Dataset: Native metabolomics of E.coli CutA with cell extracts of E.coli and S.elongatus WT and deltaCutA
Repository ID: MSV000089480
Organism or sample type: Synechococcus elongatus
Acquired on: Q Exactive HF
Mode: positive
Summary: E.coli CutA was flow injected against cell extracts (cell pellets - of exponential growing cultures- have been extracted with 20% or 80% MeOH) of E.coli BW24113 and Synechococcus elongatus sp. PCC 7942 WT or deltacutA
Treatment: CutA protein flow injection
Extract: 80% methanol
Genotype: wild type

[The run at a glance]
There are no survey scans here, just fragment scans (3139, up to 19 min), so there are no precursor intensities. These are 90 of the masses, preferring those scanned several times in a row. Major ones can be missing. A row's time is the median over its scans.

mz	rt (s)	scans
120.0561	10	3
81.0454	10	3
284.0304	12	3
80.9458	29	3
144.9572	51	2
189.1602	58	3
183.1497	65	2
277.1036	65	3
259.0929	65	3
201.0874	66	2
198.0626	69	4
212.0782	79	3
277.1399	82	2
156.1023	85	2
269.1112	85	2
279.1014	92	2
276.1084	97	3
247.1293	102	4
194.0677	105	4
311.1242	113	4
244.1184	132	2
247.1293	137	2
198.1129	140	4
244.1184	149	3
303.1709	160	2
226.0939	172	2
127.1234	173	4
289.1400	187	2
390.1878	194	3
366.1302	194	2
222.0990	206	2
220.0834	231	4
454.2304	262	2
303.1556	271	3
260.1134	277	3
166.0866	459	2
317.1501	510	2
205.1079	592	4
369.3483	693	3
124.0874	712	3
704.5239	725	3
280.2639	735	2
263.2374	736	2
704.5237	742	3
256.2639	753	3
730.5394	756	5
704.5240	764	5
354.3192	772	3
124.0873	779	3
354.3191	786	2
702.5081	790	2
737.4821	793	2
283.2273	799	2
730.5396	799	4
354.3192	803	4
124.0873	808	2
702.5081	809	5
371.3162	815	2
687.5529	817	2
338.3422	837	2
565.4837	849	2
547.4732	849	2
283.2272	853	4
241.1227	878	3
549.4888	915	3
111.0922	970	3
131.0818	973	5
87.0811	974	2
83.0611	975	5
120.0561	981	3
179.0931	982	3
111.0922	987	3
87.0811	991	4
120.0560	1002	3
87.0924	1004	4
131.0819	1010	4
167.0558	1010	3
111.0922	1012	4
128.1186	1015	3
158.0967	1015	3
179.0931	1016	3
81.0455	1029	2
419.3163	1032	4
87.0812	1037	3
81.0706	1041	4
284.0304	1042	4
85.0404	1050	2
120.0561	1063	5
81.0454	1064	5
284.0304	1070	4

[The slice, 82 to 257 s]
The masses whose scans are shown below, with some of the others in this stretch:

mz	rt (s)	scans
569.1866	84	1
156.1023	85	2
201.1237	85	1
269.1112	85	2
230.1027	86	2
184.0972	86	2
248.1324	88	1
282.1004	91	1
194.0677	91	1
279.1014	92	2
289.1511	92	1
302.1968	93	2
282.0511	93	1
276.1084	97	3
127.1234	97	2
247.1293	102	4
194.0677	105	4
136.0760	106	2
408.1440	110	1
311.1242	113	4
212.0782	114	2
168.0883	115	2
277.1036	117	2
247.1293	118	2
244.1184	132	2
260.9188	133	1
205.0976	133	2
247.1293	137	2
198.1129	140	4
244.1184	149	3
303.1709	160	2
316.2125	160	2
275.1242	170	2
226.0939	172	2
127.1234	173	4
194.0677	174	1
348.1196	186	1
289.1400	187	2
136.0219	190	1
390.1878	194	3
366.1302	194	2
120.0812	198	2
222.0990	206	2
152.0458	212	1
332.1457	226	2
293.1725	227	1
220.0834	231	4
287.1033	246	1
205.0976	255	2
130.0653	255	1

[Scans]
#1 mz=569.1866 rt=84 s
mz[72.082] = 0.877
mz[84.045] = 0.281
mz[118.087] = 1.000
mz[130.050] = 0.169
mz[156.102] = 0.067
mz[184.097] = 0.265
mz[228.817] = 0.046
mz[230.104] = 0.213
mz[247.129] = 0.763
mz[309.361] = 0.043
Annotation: Small ions: 130.050 C5H8NO3+, 118.087 C5H12NO2+, 84.045 C4H6NO+, 72.082 C4H10N+. Commonly read as 84.045 (glutamate or glutamine fragment), though other structures fit. Formula: undetermined. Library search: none.

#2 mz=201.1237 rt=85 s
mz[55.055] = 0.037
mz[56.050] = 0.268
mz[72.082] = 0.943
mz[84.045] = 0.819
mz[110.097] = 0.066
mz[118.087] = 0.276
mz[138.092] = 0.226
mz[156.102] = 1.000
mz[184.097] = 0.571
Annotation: Tentatively 2-(4-aminobut-2-enoylamino)-3-methylbutanoic acid, CC(C)C(NC(=O)C=CCN)C(=O)O (C9H16N2O3, [M+H]+). Likely class: Carboxylic acids and derivatives.
Structure candidates for C9H16N2O3 [M+H]+, most likely first:
- 2-(4-aminobut-2-enoylamino)-3-methylbutanoic acid, CC(C)C(NC(=O)C=CCN)C(=O)O (0.55)
- CC=C(N)C(=O)NC(C(=O)O)C(C)C (in silico) (0.06)
- other (0.39)
Annotated peaks:
- 56.050 C3H6N+
- 72.082 C4H10N+
- 84.045 C4H6NO+
- 110.097 C7H12N+
- 118.087 C5H12NO2+
- 138.092 C8H12NO+
- 156.102 C8H14NO2+
- 184.097 C9H14NO3+

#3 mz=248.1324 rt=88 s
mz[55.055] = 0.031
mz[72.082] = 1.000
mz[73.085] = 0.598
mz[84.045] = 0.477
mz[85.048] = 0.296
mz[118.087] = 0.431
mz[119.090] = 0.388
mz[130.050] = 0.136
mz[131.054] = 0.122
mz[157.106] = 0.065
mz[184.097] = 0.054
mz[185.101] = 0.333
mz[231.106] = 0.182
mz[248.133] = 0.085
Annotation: Tentatively gamma-glutamylvaline, CC(C)C(NC(=O)CCC(N)C(=O)O)C(=O)O (C10H18N2O5, [M+H]+). Likely class: Carboxylic acids and derivatives. The selected precursor is its M+1 isotope peak.

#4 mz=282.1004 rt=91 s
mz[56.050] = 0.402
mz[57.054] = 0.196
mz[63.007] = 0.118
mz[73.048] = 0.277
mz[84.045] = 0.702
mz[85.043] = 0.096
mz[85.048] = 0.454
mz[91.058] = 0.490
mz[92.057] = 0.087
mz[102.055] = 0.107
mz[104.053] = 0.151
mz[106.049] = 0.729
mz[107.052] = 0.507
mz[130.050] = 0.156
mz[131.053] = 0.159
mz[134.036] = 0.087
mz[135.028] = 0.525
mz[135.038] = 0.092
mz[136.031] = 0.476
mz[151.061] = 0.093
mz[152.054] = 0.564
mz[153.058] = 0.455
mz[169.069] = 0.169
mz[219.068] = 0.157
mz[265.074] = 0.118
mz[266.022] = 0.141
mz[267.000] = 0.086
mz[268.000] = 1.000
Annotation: Neutral losses: NH3 to 265.074, C5H7NO3 to 153.058. Small ions: 130.050 C5H8NO3+, 102.055 C4H8NO2+, 84.045 C4H6NO+. Commonly read as 84.045 (glutamate or glutamine fragment), though other structures fit. Formula: undetermined. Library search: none.

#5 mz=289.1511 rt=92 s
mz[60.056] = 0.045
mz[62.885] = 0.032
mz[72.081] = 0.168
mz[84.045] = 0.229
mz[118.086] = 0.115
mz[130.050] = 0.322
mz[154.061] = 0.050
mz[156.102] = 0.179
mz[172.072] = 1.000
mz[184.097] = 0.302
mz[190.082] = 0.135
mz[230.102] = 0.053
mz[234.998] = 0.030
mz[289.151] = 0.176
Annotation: Ion C11H21N4O5+, likely [M+H]+ of C11H20N4O5; structure open. Likely class: Carboxylic acids and derivatives.
Annotated peaks:
- 72.081 C4H10N+
- 84.045 C4H6NO+
- 118.086 C5H12NO2+
- 130.050 C5H8NO3+
- 154.061 C6H8N3O2+
- 172.072 C6H10N3O3+
- 184.097 C9H14NO3+
- 289.151 C11H21N4O5+ (precursor)

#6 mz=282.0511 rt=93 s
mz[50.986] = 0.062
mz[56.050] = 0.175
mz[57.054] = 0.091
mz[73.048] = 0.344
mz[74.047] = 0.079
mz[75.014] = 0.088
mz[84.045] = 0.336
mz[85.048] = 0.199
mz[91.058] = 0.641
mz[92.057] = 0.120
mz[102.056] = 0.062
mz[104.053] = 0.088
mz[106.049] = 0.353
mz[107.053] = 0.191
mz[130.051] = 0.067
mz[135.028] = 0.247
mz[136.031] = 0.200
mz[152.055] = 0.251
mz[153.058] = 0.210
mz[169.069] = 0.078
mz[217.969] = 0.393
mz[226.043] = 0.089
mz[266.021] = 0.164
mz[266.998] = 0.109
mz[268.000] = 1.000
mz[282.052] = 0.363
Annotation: Small ions: 130.051 C5H8NO3+, 102.056 C4H8NO2+, 84.045 C4H6NO+. Commonly read as 84.045 (glutamate or glutamine fragment), though other structures fit. Formula: undetermined. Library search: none.

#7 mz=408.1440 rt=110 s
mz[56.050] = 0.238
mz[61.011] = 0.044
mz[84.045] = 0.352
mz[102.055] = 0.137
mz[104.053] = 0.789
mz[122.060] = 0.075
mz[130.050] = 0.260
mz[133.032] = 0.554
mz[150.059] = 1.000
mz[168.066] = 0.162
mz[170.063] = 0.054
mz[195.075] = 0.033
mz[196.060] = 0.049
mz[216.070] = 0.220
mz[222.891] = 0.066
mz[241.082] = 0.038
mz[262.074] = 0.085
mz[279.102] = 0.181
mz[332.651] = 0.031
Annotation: Tentatively gamma-Glutamyl-gamma-glutamyl-methionine, CSCCC(NC(=O)CCC(NC(=O)CCC(N)C(=O)O)C(=O)O)C(=O)O (C15H25N3O8S, [M+H]+). Likely class: Carboxylic acids and derivatives.
Structure candidates for C15H25N3O8S [M+H]+, most likely first:
- gamma-Glutamyl-gamma-glutamyl-methionine, CSCCC(NC(=O)CCC(NC(=O)CCC(N)C(=O)O)C(=O)O)C(=O)O (0.53)
- other (0.47)
Annotated peaks:
- 56.050 C3H6N+
- 61.011 C2H5S+
- 84.045 C4H6NO+
- 102.055 C4H8NO2+
- 104.053 C4H10NS+
- 122.060 C7H8NO+
- 130.050 C5H8NO3+
- 133.032 C5H9O2S+
- 150.059 C5H12NO2S+
- 168.066 C8H10NO3+
- 216.070 C9H14NO3S+
- 279.102 C10H19N2O5S+

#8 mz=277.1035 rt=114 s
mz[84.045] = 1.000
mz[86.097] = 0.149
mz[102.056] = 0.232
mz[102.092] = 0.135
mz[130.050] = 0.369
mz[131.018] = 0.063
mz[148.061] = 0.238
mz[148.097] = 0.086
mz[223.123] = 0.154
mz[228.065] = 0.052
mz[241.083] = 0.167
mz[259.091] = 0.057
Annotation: [M+H]+ of C10H16N2O7; a weak lead is Glu-glu, NC(CCC(=O)O)C(=O)NC(CCC(=O)O)C(=O)O or something close to it. Likely class: Carboxylic acids and derivatives.
Structure candidates for C10H16N2O7 [M+H]+, most likely first:
- Glu-glu, NC(CCC(=O)O)C(=O)NC(CCC(=O)O)C(=O)O (0.39)
- .gamma.-Glutamyl-L-glutamic Acid, NC(CCC(=O)NC(CCC(=O)O)C(=O)O)C(=O)O (0.07)
- other (0.54)
Annotated peaks:
- 84.045 C4H6NO+
- 86.097 C5H12N+
- 102.056 C4H8NO2+
- 102.092 C5H12NO+
- 130.050 C5H8NO3+
- 148.061 C5H10NO4+
- 148.097 C6H14NO3+
- 241.083 C10H13N2O5+

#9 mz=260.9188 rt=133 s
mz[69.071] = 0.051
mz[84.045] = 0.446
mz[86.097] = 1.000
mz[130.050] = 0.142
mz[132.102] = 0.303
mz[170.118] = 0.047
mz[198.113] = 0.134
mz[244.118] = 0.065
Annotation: Formula: undetermined. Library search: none.

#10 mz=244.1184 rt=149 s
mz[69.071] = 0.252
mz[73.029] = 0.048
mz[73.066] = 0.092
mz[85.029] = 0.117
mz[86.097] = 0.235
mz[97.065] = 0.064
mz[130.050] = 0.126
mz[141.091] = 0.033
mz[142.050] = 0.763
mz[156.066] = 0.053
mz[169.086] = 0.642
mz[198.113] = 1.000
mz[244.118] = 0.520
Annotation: Ion C11H18NO5+, likely [M+H]+ of C11H17NO5; structure open. Likely class: Carboxylic acids and derivatives.
Structure candidates for C11H17NO5 [M+H]+, most likely first:
- CC(C)CC(C(=O)O)N1CC(C(=O)O)CC1=O (0.37)
- CCC(C)C(C(=O)O)N1CC(C(=O)O)CC1=O (0.05)
- other (0.58)
Annotated peaks:
- 69.071 C5H9+
- 73.029 C3H5O2+
- 73.066 C4H9O+
- 85.029 C4H5O2+
- 86.097 C5H12N+
- 97.065 C6H9O+
- 130.050 C5H8NO3+
- 142.050 C6H8NO3+
- 156.066 C7H10NO3+
- 169.086 C9H13O3+
- 198.113 C10H16NO3+
- 244.118 C11H18NO5+ (precursor)

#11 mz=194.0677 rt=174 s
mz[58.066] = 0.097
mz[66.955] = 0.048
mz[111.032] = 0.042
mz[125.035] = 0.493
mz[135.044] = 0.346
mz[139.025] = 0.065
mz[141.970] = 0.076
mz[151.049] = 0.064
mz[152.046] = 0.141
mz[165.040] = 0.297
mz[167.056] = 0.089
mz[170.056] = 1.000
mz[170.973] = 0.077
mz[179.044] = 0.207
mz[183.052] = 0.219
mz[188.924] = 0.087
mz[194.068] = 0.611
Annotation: The ion is C7H8N5O2+. May be an in-source fragment.

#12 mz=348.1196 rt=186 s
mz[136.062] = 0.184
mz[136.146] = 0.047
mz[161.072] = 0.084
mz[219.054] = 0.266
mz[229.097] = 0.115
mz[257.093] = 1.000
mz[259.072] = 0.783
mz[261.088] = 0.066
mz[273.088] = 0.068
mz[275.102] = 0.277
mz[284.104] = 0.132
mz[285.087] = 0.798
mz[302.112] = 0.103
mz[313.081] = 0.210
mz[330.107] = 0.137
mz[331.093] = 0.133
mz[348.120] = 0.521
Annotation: Ion formula probably C16H18N3O6+.

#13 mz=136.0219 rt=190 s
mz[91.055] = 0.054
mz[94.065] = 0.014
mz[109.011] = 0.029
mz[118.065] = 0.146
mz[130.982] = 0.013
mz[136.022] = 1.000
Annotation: Ion formula probably C7H6NS+.

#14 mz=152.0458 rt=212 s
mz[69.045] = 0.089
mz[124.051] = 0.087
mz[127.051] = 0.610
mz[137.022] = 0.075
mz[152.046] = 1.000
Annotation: Ion formula probably C6H6N3O2+.

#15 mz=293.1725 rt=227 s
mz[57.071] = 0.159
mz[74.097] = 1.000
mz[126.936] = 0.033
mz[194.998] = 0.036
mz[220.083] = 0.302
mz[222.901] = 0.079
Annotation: Small ions: 74.097 C4H12N+, 57.071 C4H9+. Formula: undetermined. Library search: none.

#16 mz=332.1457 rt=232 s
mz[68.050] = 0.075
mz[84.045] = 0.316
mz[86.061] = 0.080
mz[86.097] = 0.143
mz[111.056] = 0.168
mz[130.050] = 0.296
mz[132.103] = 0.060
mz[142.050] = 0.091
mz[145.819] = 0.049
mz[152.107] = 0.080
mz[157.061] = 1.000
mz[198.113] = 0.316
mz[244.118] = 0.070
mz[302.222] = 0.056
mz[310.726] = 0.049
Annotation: Small ions: 157.061 C6H9N2O3+, 132.103 C6H14NO2+, 130.050 C5H8NO3+, 111.056 C5H7N2O+, 86.097 C5H12N+, 86.061 C4H8NO+, 84.045 C4H6NO+, 68.050 C4H6N+. Commonly read as 84.045 (glutamate or glutamine fragment), though other structures fit. Formula: undetermined. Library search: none.

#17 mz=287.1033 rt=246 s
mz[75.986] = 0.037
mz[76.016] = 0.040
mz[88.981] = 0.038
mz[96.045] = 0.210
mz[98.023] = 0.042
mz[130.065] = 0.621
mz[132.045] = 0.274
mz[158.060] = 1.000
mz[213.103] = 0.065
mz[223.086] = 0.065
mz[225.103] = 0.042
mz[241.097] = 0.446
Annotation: Ion C15H15N2O4+, likely [M+H]+ of C15H14N2O4; structure open.
Annotated peaks:
- 96.045 C5H6NO+
- 98.023 C4H4NO2+
- 130.065 C9H8N+
- 132.045 C8H6NO+
- 158.060 C10H8NO+
- 213.103 C13H13N2O+
- 225.103 C14H13N2O+

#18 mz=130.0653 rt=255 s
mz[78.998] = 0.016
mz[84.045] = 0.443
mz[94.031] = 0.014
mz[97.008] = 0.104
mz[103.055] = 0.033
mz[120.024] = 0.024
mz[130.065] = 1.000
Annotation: Ion formula probably C9H8N+.

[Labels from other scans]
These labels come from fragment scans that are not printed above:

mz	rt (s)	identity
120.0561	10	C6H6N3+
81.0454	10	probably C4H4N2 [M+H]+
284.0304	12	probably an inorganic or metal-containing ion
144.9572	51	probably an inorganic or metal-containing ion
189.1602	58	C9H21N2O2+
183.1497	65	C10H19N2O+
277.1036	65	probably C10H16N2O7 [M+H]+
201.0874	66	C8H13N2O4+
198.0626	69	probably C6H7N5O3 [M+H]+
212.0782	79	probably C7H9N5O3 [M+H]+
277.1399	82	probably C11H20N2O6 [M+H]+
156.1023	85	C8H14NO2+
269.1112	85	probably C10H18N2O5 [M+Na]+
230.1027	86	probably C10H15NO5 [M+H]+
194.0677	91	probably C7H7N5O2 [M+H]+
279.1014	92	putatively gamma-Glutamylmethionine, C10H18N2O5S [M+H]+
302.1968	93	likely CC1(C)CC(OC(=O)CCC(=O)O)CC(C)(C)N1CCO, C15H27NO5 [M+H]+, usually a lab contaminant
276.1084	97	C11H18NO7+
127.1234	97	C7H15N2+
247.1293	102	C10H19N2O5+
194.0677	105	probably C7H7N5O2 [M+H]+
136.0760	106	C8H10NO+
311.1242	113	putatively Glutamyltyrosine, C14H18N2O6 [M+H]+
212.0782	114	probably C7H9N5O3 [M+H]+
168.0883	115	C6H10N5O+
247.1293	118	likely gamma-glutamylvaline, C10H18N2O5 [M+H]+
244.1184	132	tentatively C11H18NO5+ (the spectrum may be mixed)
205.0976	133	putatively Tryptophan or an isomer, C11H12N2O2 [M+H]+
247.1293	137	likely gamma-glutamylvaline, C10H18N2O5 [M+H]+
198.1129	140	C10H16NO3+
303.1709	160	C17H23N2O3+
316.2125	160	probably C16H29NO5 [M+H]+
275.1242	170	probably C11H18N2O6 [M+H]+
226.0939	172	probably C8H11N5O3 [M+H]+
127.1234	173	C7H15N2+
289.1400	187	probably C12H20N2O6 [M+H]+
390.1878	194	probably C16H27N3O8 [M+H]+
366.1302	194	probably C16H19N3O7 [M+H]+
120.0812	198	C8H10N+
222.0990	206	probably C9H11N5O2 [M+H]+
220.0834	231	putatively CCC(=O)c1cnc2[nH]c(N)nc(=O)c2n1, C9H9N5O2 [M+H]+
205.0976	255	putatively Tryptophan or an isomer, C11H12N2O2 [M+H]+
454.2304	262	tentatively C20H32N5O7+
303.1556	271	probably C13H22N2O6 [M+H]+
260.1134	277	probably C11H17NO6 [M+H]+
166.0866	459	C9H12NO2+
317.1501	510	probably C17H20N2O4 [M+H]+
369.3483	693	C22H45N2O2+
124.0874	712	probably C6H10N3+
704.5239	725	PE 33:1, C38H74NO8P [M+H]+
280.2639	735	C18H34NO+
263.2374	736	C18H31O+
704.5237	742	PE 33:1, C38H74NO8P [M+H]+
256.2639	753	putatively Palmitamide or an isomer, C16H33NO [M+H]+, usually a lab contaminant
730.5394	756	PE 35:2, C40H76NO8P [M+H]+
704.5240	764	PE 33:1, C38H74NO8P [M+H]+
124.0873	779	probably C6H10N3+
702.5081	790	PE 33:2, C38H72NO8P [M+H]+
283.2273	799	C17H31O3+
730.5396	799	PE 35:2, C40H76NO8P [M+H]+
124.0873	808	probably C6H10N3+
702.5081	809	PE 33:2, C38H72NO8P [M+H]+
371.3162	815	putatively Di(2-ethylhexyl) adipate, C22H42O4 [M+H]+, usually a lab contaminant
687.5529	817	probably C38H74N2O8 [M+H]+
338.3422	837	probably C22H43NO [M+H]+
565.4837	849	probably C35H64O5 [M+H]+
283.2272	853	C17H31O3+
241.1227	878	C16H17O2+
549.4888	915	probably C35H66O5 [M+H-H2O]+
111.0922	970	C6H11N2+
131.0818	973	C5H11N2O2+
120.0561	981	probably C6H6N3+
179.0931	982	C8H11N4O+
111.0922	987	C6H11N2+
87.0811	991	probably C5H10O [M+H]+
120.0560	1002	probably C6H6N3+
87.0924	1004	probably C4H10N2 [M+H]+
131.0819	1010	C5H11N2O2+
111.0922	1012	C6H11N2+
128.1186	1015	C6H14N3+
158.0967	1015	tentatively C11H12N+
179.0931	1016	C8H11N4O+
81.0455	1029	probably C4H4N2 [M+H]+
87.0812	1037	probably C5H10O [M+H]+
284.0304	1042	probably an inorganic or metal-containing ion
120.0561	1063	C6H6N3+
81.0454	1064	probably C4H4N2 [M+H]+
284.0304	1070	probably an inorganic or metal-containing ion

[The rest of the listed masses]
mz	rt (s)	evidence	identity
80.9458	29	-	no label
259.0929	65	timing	probably [M+H-H2O]+ of the molecule that gives 277.1036 (C10H16N2O7)
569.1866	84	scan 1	no label
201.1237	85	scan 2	tentatively 2-(4-aminobut-2-enoylamino)-3-methylbutanoic acid, C9H16N2O3 [M+H]+
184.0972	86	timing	probably [M+H-NH3]+ of the molecule that gives 201.1237 (C9H16N2O3)
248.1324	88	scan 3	perhaps an isotope peak of C10H19N2O5+
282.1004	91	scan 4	no label
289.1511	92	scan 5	probably C11H20N4O5 [M+H]+
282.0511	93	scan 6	no label
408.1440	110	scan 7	tentatively gamma-Glutamyl-gamma-glutamyl-methionine, C15H25N3O8S [M+H]+
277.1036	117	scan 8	tentatively Glu-glu or an isomer, C10H16N2O7 [M+H]+
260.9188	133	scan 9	no label
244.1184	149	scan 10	probably C11H17NO5 [M+H]+
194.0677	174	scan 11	probably C7H8N5O2+
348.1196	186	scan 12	tentatively C16H18N3O6+
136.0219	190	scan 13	tentatively C7H6NS+
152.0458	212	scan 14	tentatively C6H6N3O2+
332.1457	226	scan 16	no label
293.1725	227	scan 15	no label
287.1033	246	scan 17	probably C15H14N2O4 [M+H]+
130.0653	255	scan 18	tentatively C9H8N+
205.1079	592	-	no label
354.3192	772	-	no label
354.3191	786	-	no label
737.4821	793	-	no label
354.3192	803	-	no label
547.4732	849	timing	probably [M+H-H2O]+ of the molecule that gives 565.4837 (C35H64O5)
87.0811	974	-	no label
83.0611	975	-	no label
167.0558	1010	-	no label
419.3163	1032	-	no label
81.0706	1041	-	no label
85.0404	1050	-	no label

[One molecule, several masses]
- At 65 s, 2 masses probably come from one molecule, C10H16N2O7: 277.1036 [M+H]+ and 259.0929 [M+H-H2O]+.
- At 85 s, 2 masses probably come from one molecule, tentatively 2-(4-aminobut-2-enoylamino)-3-methylbutanoic acid (C9H16N2O3): 201.1237 [M+H]+ and 184.0972 [M+H-NH3]+.
- At 849 s, 2 masses probably come from one molecule, C35H64O5: 565.4837 [M+H]+ and 547.4732 [M+H-H2O]+.